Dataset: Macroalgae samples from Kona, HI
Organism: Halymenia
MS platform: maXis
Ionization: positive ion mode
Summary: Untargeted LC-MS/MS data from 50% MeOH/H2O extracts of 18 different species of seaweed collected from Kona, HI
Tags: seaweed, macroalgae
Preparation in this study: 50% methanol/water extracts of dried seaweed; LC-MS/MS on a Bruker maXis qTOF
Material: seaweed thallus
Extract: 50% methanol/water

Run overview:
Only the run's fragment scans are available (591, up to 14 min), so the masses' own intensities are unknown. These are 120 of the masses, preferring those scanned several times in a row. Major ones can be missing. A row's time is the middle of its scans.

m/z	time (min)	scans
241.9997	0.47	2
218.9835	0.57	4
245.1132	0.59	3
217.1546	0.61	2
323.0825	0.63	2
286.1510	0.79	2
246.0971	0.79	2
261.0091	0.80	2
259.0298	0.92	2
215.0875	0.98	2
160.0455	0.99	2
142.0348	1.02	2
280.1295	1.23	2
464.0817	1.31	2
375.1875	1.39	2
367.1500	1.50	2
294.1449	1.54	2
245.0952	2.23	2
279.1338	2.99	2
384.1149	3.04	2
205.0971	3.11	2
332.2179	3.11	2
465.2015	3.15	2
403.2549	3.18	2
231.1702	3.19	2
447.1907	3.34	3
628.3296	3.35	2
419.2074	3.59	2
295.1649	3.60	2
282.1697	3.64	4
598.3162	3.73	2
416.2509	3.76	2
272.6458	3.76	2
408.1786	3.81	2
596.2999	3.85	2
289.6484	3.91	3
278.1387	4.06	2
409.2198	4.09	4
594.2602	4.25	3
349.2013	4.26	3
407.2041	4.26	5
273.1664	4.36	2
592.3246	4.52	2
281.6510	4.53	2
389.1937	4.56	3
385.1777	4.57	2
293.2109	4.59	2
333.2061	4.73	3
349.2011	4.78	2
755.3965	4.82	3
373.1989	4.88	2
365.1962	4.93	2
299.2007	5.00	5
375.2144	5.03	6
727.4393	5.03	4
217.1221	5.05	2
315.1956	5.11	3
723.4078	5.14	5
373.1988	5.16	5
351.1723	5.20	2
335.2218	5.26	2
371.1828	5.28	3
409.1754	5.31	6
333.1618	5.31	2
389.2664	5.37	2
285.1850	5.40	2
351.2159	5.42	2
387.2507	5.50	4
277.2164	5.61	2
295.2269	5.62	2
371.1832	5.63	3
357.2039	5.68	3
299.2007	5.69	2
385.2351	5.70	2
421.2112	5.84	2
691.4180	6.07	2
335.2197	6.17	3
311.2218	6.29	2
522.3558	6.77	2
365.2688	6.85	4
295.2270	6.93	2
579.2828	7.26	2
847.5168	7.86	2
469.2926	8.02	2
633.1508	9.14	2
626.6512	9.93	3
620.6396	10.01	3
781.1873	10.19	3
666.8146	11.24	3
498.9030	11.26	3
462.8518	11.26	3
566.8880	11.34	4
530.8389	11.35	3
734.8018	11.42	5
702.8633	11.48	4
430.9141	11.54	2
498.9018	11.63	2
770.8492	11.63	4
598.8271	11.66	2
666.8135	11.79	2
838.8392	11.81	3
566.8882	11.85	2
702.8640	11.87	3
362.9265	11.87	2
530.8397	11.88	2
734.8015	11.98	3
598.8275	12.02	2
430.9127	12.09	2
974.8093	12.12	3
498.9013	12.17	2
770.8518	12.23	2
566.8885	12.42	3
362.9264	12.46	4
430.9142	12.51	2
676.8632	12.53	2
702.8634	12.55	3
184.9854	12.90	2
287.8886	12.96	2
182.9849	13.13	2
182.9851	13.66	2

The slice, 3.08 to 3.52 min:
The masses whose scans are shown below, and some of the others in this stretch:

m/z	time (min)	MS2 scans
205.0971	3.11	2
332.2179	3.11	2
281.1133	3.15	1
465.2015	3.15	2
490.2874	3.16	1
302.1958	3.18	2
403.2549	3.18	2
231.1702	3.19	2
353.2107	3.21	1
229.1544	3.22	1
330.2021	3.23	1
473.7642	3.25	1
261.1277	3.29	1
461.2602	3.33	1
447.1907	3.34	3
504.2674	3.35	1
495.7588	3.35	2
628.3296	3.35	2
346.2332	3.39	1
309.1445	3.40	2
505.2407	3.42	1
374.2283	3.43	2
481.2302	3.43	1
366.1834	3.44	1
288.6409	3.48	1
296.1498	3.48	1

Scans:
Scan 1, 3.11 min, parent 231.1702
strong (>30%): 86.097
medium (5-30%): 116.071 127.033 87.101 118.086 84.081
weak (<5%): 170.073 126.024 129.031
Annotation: C11H23N2O3+; most likely C11H22N2O3 as [M+H]+. No structure assigned. Likely class: Carboxylic acids and derivatives.
Peak formulas, by exact mass: 84.081 C5H10N+ | 86.097 C5H12N+ | 116.071 C5H10NO2+ | 118.086 C5H12NO2+

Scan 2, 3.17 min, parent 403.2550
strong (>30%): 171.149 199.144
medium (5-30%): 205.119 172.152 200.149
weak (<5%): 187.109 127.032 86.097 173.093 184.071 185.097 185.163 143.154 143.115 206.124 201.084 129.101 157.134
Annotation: Ranked ion formulas (unconfirmed): C18H35N4O6+, score 0.14. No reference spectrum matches.

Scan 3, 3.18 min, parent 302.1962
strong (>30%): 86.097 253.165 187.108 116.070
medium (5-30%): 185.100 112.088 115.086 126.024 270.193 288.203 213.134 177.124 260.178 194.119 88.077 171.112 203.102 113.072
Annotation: Ion formula probably C15H28NO5+. This spectrum alone may not be enough to confirm it.

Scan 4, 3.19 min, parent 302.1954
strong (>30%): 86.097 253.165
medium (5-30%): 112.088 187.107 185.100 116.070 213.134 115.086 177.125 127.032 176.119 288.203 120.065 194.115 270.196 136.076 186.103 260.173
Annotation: Small ions: 120.065 C4H10NO3+, 116.070 C5H10NO2+, 115.086 C5H11N2O+, 86.097 C5H12N+. Formula: undetermined. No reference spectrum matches.

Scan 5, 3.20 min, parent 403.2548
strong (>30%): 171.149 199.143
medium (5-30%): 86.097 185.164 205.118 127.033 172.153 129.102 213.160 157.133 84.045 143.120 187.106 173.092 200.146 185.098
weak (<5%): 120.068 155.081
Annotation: Small ions: 173.092 C7H13N2O3+, 86.097 C5H12N+, 84.045 C4H6NO+. Formula: undetermined. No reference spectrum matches.

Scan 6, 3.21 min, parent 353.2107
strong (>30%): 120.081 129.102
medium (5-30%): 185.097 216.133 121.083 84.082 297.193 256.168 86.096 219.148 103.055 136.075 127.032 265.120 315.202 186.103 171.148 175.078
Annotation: Small ions: 129.102 C6H13N2O+, 120.081 C8H10N+, 86.096 C5H12N+. Formula: undetermined. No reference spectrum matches.

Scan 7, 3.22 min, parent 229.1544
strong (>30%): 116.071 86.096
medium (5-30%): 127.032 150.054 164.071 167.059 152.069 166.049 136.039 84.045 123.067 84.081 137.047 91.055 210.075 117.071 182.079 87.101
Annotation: C11H21N2O3+; most likely C11H20N2O3 as [M+H]+. No structure assigned. Likely class: Carboxylic acids and derivatives.
Peak formulas, by exact mass: 84.045 C4H6NO+ | 84.081 C5H10N+ | 86.096 C5H12N+ | 91.055 C7H7+ | 116.071 C5H10NO2+

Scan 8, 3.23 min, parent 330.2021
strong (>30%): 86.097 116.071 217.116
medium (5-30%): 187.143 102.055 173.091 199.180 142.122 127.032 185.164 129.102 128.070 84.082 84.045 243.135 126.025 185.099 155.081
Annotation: C15H28N3O5+; most likely C15H27N3O5 as [M+H]+. No structure assigned. Likely class: Carboxylic acids and derivatives.
Peak formulas, by exact mass: 84.045 C4H6NO+ | 84.082 C5H10N+ | 86.097 C5H12N+ | 102.055 C4H8NO2+ | 116.071 C5H10NO2+ | 128.070 C6H10NO2+ | 129.102 C6H13N2O+ | 142.122 C8H16NO+ | 155.081 C7H11N2O2+ | 185.164 C10H21N2O+ | 199.180 C11H23N2O+ | 243.135 C11H19N2O4+ (C4H9NO lost)
Ranked candidates for C15H27N3O5 [M+H]+: Leu-Thr-Pro, CC(C)CC(N)C(=O)NC(C(=O)N1CCCC1C(=O)O)C(C)O, p=0.21 | Ile-Thr-Pro, CCC(C)C(N)C(=O)NC(C(=O)N1CCCC1C(=O)O)C(C)O, p=0.14 | Thr-Ile-Pro, CCC(C)C(NC(=O)C(N)C(C)O)C(=O)N1CCCC1C(=O)O, p=0.09 | Thr-Leu-Pro, CC(C)CC(NC(=O)C(N)C(C)O)C(=O)N1CCCC1C(=O)O, p=0.07 | Leu-Pro-Thr, CC(C)CC(N)C(=O)N1CCCC1C(=O)NC(C(=O)O)C(C)O, p=0.05 | other, p=0.44

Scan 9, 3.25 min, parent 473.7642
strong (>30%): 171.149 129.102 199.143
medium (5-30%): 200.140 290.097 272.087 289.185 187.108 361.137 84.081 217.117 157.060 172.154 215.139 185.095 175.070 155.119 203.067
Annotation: Small ions: 157.060 C6H9N2O3+, 155.119 C8H15N2O+, 84.081 C5H10N+. Formula: undetermined. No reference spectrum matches.

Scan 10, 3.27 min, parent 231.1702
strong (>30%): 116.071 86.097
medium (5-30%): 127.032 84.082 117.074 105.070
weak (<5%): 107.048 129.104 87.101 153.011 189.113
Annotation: C11H23N2O3+; most likely C11H22N2O3 as [M+H]+. No structure assigned. Likely class: Carboxylic acids and derivatives. This scan alone may not settle the call.
Peak formulas, by exact mass: 86.097 C5H12N+ | 105.070 C8H9+ | 116.071 C5H10NO2+

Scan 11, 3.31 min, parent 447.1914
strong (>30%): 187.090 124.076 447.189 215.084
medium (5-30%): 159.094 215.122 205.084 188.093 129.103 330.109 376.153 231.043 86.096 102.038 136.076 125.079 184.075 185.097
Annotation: Ion formula probably C18H31N4O7S+. Another ion of the same compound would help confirm this.
Peak formulas, by exact mass: 86.096 C5H12N+ | 102.038 C4H8NS+ | 124.076 C7H10NO+ | 129.103 C6H13N2O+ | 136.076 C8H10NO+ | 159.094 C7H15N2S+ | 185.097 C13H13O+ | 187.090 C8H15N2OS+ | 205.084 C10H11N3O2+• | 215.084 C9H15N2O2S+ | 215.122 C10H19N2OS+ | 376.153 C15H26N3O6S+ (C3H5NO lost) | 447.189 C18H31N4O7S+ (precursor)

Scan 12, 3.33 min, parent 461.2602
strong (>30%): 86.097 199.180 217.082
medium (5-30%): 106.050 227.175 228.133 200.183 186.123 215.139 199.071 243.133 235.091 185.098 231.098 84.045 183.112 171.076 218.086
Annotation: C20H37N4O8+; most likely C20H36N4O8 as [M+H]+. No structure assigned. Likely class: Polypeptides.
Peak formulas, by exact mass: 84.045 C4H6NO+ | 86.097 C5H12N+ | 106.050 C3H8NO3+ | 171.076 C7H11N2O3+ | 183.112 C9H15N2O2+ | 186.123 C8H16N3O2+ | 199.071 C8H11N2O4+ | 199.180 C11H23N2O+ | 215.139 C10H19N2O3+ | 217.082 C8H13N2O5+ | 227.175 C12H23N2O2+ | 228.133 C10H18N3O3+ | 231.098 C9H15N2O5+ | 243.133 C11H19N2O4+

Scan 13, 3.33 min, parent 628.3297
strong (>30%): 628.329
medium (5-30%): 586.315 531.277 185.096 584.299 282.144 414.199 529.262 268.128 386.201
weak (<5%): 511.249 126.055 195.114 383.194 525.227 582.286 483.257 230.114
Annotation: Precursor loses C2H6O to 582.286. Small ions: 126.055 C6H8NO2+. Formula: undetermined. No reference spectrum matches.

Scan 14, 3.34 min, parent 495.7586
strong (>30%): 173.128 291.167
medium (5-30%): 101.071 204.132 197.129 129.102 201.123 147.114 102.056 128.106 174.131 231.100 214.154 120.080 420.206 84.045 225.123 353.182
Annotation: Small ions: 120.080 C8H10N+, 102.056 C4H8NO2+, 101.071 C4H9N2O+, 84.045 C4H6NO+. Formula: undetermined. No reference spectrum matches.

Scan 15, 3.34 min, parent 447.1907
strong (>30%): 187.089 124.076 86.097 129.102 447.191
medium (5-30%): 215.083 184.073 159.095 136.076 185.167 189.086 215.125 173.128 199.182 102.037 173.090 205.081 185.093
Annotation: Ion formula probably C18H31N4O7S+. Another ion of the same compound would help confirm this.
Peak formulas, by exact mass: 86.097 C5H12N+ | 102.037 C4H8NS+ | 124.076 C7H10NO+ | 129.102 C6H13N2O+ | 136.076 C8H10NO+ | 159.095 C7H15N2S+ | 173.128 C8H17N2O2+ | 187.089 C8H15N2OS+ | 189.086 C7H13N2O4+ | 205.081 C7H13N2O5+ | 447.191 C18H31N4O7S+ (precursor)

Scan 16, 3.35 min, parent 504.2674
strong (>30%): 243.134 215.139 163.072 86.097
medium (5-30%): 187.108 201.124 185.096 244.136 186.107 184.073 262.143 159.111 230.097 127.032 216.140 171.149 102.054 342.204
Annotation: Ion formula probably C21H38N5O9+.
Peak formulas, by exact mass: 86.097 C5H12N+ | 102.054 C4H8NO2+ | 163.072 C5H11N2O4+ | 171.149 C9H19N2O+ | 185.096 C13H13O+ | 187.108 C8H15N2O3+ | 201.124 C9H17N2O3+ | 215.139 C10H19N2O3+ | 243.134 C11H19N2O4+

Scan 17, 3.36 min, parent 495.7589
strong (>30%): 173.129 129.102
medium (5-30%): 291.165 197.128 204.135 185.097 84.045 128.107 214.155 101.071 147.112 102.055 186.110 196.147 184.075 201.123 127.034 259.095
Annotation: Small ions: 173.129 C8H17N2O2+, 129.102 C6H13N2O+, 128.107 C7H14NO+, 102.055 C4H8NO2+, 101.071 C4H9N2O+, 84.045 C4H6NO+. Formula: undetermined. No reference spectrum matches.

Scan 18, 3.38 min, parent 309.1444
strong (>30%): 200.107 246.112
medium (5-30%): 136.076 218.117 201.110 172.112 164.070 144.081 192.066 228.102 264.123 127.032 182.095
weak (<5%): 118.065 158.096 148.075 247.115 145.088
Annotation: Composition C15H21N2O5+; not identified further.
Peak formulas, by exact mass: 118.065 C8H8N+ | 136.076 C8H10NO+ | 144.081 C10H10N+ | 148.075 C9H10NO+ | 158.096 C11H12N+ | 164.070 C9H10NO2+ | 172.112 C12H14N+ | 192.066 C10H10NO3+ | 200.107 C13H14NO+ | 218.117 C13H16NO2+ (C2H5NO3 lost) | 228.102 C14H14NO2+ | 246.112 C14H16NO3+ (CH5NO2 lost) | 264.123 C14H18NO4+ (CH3NO lost)

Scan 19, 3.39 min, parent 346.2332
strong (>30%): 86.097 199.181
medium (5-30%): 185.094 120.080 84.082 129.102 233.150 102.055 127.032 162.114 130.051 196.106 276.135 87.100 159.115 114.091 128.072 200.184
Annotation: Ion formula probably C16H32N3O5+.
Peak formulas, by exact mass: 86.097 C5H12N+ | 102.055 C4H8NO2+ | 114.091 C6H12NO+ | 129.102 C6H13N2O+ | 130.051 C5H8NO3+ | 185.094 C11H11N3+• | 199.181 C11H23N2O+ | 233.150 C10H21N2O4+
Ranked candidates for C16H31N3O5 [M+H]+: Leu-Thr-Leu, CC(C)CC(N)C(=O)NC(C(=O)NC(CC(C)C)C(=O)O)C(C)O, p=0.15 | Ile-Ile-Thr, CCC(C)C(N)C(=O)NC(C(=O)NC(C(=O)O)C(C)O)C(C)CC, p=0.06 | Ile-Thr-Ile, CCC(C)C(N)C(=O)NC(C(=O)NC(C(=O)O)C(C)CC)C(C)O, p=0.04 | Leu-Leu-Thr, CC(C)CC(N)C(=O)NC(CC(C)C)C(=O)NC(C(=O)O)C(C)O, p=0.04 | other, p=0.71

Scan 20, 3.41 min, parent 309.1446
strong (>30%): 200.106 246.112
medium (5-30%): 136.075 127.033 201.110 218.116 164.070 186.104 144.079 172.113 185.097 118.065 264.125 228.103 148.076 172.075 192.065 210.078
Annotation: Composition C15H21N2O5+; not identified further.
Peak formulas, by exact mass: 118.065 C8H8N+ | 136.075 C8H10NO+ | 148.076 C9H10NO+ | 164.070 C9H10NO2+ | 172.075 C11H10NO+ | 172.113 C12H14N+ | 185.097 C13H13O+ | 186.104 C13H14O+• | 192.065 C10H10NO3+ | 200.106 C13H14NO+ | 228.103 C14H14NO2+ | 246.112 C14H16NO3+ (CH5NO2 lost)

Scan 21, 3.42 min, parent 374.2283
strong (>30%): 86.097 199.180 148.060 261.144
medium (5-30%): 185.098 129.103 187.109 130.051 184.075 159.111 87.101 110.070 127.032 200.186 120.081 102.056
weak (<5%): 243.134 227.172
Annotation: C17H32N3O6+; most likely C17H31N3O6 as [M+H]+. No structure assigned.
Peak formulas, by exact mass: 86.097 C5H12N+ | 102.056 C4H8NO2+ | 120.081 C8H10N+ | 129.103 C6H13N2O+ | 148.060 C5H10NO4+ | 184.075 C12H10NO+ | 187.109 C8H15N2O3+ | 199.180 C11H23N2O+ | 243.134 C11H19N2O4+ | 261.144 C11H21N2O5+
Ranked candidates for C17H31N3O6 [M+H]+: Ile-Ile-Glu, CCC(C)C(N)C(=O)NC(C(=O)NC(CCC(=O)O)C(=O)O)C(C)CC, p=0.06 | Leu-Leu-Glu, CC(C)CC(N)C(=O)NC(CC(C)C)C(=O)NC(CCC(=O)O)C(=O)O, p=0.06 | Ile-Leu-Glu, CCC(C)C(N)C(=O)NC(CC(C)C)C(=O)NC(CCC(=O)O)C(=O)O, p=0.05 | other, p=0.83

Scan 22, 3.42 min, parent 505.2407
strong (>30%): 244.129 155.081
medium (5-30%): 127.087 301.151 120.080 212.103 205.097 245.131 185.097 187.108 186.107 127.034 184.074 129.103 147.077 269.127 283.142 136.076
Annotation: Ion formula probably C23H33N6O7+.
Peak formulas, by exact mass: 120.080 C8H10N+ | 127.087 C6H11N2O+ | 129.103 C6H13N2O+ | 136.076 C8H10NO+ | 147.077 C5H11N2O3+ | 155.081 C7H11N2O2+ | 187.108 C8H15N2O3+ | 205.097 C11H13N2O2+ | 212.103 C9H14N3O3+ | 244.129 C10H18N3O4+ | 301.151 C12H21N4O5+

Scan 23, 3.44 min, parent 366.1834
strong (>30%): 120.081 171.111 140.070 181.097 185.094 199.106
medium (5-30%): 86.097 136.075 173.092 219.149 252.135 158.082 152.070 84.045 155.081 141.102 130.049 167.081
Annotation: Small ions: 173.092 C7H13N2O3+, 141.102 C7H13N2O+, 130.049 C5H8NO3+, 120.081 C8H10N+, 84.045 C4H6NO+. Formula: undetermined. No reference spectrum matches.

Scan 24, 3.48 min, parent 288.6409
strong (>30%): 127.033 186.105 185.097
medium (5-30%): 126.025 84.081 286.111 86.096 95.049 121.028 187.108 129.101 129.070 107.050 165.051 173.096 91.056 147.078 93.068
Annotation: Small ions: 86.096 C5H12N+, 84.081 C5H10N+. Formula: undetermined. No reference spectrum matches.

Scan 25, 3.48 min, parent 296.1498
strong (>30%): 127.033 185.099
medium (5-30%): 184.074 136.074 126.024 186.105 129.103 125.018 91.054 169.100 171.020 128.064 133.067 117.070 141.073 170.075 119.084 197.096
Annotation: Ion formula probably C15H22NO5+. Much of the strong signal is not assigned to this ion.

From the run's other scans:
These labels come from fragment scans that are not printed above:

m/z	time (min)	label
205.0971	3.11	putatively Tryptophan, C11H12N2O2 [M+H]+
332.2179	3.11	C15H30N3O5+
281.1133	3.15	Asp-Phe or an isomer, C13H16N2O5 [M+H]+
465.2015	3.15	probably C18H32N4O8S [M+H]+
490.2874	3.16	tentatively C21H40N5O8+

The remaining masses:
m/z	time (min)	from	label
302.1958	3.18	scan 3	tentatively C15H28NO5+
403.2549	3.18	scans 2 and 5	unknown
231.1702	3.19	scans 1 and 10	probably C11H22N2O3 [M+H]+
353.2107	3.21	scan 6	unknown
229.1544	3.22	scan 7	probably C11H20N2O3 [M+H]+
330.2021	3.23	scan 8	probably C15H27N3O5 [M+H]+
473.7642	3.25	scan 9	unknown
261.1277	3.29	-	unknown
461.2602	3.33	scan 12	probably C20H36N4O8 [M+H]+
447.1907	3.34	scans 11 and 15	tentatively C18H31N4O7S+
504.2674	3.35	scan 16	tentatively C21H38N5O9+
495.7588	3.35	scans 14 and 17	unknown
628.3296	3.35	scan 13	unknown
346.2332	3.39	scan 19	tentatively C16H32N3O5+
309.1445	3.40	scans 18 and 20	C15H21N2O5+
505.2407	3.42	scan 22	tentatively C23H33N6O7+
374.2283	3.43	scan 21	probably C17H31N3O6 [M+H]+
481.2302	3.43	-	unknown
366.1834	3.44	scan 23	unknown
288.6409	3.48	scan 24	unknown
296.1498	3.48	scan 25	tentatively C15H22NO5+ (the spectrum may be mixed)